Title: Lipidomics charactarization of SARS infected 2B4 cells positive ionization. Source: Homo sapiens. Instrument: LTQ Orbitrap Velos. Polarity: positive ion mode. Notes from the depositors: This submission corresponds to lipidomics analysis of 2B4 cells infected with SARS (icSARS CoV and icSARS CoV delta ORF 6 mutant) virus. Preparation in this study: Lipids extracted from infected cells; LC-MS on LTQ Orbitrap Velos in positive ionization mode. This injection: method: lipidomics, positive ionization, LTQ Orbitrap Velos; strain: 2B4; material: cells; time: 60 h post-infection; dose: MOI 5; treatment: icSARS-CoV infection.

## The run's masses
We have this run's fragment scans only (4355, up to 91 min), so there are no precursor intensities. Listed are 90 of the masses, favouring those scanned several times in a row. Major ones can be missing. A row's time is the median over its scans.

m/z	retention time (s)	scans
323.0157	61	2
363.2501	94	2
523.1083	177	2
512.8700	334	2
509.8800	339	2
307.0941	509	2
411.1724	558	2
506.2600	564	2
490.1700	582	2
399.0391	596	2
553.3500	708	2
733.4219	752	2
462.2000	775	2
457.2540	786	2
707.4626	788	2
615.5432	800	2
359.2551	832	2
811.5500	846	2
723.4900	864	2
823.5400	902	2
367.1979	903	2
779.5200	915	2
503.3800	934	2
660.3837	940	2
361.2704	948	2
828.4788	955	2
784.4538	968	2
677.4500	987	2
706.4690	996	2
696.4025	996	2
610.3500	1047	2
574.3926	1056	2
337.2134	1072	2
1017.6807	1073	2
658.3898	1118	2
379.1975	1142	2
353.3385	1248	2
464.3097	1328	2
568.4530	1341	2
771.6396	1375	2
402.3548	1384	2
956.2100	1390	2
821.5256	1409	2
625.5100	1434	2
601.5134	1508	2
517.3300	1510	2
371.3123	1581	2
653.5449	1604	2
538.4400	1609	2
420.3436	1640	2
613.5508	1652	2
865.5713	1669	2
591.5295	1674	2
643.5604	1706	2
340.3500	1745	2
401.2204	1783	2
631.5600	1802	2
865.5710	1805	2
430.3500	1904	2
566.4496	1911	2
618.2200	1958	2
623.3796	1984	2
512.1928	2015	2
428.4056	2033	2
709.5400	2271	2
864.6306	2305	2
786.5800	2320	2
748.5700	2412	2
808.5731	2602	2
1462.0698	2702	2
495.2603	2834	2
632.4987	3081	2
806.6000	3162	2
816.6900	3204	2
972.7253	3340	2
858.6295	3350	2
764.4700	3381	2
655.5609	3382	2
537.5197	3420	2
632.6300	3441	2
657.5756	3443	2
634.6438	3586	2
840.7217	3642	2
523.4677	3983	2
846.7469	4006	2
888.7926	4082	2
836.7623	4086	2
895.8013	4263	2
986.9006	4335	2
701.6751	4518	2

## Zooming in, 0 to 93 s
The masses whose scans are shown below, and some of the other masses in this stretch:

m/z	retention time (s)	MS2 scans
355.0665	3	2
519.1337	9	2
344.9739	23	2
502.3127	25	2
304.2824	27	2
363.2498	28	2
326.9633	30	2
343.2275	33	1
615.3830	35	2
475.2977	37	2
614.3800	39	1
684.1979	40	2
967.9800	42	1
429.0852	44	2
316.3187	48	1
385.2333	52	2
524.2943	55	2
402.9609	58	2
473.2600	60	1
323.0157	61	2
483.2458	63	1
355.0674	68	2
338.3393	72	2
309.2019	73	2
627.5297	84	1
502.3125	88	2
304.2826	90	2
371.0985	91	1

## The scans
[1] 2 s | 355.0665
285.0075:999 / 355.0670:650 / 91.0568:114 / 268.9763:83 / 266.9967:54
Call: Reads as siloxane background ion.

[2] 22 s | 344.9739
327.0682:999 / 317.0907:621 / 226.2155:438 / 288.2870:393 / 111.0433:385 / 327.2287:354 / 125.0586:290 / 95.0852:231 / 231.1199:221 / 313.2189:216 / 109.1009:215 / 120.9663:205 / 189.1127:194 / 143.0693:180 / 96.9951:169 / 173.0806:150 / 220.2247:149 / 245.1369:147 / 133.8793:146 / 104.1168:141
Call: By mass alone: 143.0693 C7H11O3+, 125.0586 C7H9O2+, 111.0433 C6H7O2+, 109.1009 C8H13+, 104.1168 C4H14N3+, 95.0852 C7H11+.

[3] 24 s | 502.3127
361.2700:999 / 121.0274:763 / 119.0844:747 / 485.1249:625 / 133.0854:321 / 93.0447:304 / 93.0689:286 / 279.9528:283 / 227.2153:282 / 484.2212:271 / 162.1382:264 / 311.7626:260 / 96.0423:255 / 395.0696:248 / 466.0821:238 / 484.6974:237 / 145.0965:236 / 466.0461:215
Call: Best ion formula, uncertain: C29H44NO6+. A better scan would help confirm this.

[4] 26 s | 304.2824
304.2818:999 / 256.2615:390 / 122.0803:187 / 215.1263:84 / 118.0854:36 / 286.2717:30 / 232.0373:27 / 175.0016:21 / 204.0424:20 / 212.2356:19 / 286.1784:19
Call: [M+H]+ of C17H37NO3; a weak lead is N,N-bis(2-hydroxyethyl)tridecan-1-amine oxide, CCCCCCCCCCCCC[N+]([O-])(CCO)CCO or something close to it. Likely class: Organonitrogen compounds.
Peak assignments: 118.0854 C5H12NO2+ | 122.0803 C4H12NO3+ | 212.2356 C14H30N+ | 256.2615 C16H34NO+ | 286.2717 C17H36NO2+ | 304.2818 C17H38NO3+ (precursor)

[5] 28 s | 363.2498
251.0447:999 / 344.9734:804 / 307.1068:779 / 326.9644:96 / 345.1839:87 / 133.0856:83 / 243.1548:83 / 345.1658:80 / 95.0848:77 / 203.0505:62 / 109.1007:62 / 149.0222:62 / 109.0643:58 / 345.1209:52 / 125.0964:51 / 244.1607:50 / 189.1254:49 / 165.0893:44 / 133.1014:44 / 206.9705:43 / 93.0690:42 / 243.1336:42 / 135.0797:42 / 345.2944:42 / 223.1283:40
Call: Best ion formula, uncertain: C22H35O4+. A better scan would help confirm this. Some main peaks are unassigned, so the spectrum may be mixed.

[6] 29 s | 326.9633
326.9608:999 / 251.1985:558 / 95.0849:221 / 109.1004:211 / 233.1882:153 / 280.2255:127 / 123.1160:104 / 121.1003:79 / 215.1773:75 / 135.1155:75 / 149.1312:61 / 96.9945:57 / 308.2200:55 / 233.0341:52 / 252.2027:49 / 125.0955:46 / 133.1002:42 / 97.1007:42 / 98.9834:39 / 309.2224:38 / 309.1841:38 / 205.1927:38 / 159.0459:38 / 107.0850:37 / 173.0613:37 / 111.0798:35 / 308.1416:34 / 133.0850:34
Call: By mass alone: 125.0955 C8H13O+, 123.1160 C9H15+, 121.1003 C9H13+, 111.0798 C7H11O+, 109.1004 C8H13+, 107.0850 C8H11+, 97.1007 C7H13+, 95.0849 C7H11+.

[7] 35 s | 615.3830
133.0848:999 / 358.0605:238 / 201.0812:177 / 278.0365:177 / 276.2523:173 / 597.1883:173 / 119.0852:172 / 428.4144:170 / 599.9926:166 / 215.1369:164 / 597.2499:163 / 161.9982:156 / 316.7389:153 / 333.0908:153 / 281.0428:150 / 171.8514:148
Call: By mass alone: 133.0848 C6H13O3+, 119.0852 C9H11+.

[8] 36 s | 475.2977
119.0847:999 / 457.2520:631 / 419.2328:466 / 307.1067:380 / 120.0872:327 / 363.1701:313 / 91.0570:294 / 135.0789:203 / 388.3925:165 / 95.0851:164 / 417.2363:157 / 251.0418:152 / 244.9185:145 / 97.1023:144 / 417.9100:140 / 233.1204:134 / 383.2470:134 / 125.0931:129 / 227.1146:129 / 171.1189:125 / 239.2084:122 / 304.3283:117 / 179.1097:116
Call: By mass alone: 119.0847 C9H11+, 95.0851 C7H11+.

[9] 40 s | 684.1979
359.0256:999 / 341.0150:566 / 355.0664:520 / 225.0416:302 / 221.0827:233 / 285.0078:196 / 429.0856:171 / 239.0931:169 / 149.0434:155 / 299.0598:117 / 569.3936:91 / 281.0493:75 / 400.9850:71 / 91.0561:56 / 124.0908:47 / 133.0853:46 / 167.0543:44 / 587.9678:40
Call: Reads as siloxane background ion.

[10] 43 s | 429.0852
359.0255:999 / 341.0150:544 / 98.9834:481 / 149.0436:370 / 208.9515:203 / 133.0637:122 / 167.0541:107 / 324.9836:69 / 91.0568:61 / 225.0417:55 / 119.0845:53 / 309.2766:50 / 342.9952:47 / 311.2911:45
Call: Reads as siloxane background ion.

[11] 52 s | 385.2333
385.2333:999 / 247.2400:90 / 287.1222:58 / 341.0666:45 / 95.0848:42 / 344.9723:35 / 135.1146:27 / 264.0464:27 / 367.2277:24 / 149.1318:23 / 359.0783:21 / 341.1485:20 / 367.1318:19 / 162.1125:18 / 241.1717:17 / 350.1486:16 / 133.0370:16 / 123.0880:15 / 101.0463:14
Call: By mass alone: 149.1318 C11H17+, 95.0848 C7H11+.

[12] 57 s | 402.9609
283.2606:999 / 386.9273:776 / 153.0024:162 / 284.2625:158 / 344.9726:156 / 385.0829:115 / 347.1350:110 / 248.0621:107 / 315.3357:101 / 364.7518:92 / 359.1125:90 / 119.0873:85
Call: Reads as inorganic or metal-containing ion. A better scan would help confirm this.

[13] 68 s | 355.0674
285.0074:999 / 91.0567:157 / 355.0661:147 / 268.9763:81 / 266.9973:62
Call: Reads as siloxane background ion.

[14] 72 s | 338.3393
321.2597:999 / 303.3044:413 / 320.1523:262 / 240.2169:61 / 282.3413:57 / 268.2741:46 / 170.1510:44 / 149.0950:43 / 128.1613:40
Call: The ion is C22H44NO+. A better scan would help confirm this. Some main peaks are unassigned, so the spectrum may be mixed.

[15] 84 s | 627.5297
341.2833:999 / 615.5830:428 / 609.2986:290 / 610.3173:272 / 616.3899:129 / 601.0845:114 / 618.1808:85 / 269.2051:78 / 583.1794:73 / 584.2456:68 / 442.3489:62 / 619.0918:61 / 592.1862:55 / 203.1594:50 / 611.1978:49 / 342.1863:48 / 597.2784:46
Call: Best ion formula, uncertain: C41H71O4+.

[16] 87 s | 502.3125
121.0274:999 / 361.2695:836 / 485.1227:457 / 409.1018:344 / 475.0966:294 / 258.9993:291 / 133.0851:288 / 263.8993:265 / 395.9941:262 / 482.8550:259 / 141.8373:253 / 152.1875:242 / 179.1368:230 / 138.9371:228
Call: Best ion formula, uncertain: C29H44NO6+. A better scan would help confirm this.

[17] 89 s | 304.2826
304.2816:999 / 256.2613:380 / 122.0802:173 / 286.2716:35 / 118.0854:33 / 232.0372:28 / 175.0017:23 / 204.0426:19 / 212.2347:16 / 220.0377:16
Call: [M+H]+ of C17H37NO3; a weak lead is N,N-bis(2-hydroxyethyl)tridecan-1-amine oxide, CCCCCCCCCCCCC[N+]([O-])(CCO)CCO or something close to it. Likely class: Organonitrogen compounds.
Peak assignments: 118.0854 C5H12NO2+ | 122.0802 C4H12NO3+ | 212.2347 C14H30N+ | 256.2613 C16H34NO+ | 286.2716 C17H36NO2+ | 304.2816 C17H38NO3+ (precursor)
Candidates for C17H37NO3 [M+H]+, with the chance of each: N,N-bis(2-hydroxyethyl)tridecan-1-amine oxide, CCCCCCCCCCCCC[N+]([O-])(CCO)CCO, p=39% | something else, p=61%

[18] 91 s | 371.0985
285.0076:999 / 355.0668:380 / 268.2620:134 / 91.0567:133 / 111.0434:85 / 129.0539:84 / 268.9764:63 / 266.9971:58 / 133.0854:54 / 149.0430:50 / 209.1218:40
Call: By mass alone: 133.0854 C6H13O3+, 129.0539 C6H9O3+, 111.0434 C6H7O2+.

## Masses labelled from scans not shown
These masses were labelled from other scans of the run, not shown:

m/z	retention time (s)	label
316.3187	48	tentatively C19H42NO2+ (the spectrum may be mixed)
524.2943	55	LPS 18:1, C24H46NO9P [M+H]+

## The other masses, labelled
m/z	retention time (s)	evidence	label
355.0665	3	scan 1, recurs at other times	probably a siloxane background ion (perhaps background, or a peak's tail)
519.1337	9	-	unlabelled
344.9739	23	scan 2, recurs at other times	unlabelled (perhaps background, or a peak's tail)
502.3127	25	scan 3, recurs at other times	tentatively C29H44NO6+ (perhaps background, or a peak's tail)
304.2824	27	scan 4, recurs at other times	tentatively N,N-bis(2-hydroxyethyl)tridecan-1-amine oxide or an isomer, C17H37NO3 [M+H]+, usually a lab contaminant (perhaps background, or a peak's tail)
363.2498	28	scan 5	tentatively C22H35O4+ (the spectrum may be mixed)
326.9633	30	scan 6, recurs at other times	unlabelled (perhaps background, or a peak's tail)
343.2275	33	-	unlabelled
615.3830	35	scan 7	unlabelled
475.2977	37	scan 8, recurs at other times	unlabelled (perhaps background, or a peak's tail)
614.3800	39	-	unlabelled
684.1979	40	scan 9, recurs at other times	probably a siloxane background ion (perhaps background, or a peak's tail)
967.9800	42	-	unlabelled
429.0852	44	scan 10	probably a siloxane background ion
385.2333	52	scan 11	unlabelled
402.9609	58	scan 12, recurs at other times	probably an inorganic or metal-containing ion (perhaps background, or a peak's tail)
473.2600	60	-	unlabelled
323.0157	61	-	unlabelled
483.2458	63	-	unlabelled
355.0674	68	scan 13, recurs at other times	probably a siloxane background ion (perhaps background, or a peak's tail)
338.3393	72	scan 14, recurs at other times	probably C22H44NO+ (the spectrum may be mixed) (perhaps background, or a peak's tail)
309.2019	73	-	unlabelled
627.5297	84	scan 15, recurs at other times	tentatively C41H71O4+ (perhaps background, or a peak's tail)
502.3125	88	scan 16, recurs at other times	tentatively C29H44NO6+ (perhaps background, or a peak's tail)
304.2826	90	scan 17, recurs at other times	tentatively N,N-bis(2-hydroxyethyl)tridecan-1-amine oxide or an isomer, C17H37NO3 [M+H]+, usually a lab contaminant (perhaps background, or a peak's tail)
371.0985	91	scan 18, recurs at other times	unlabelled (perhaps background, or a peak's tail)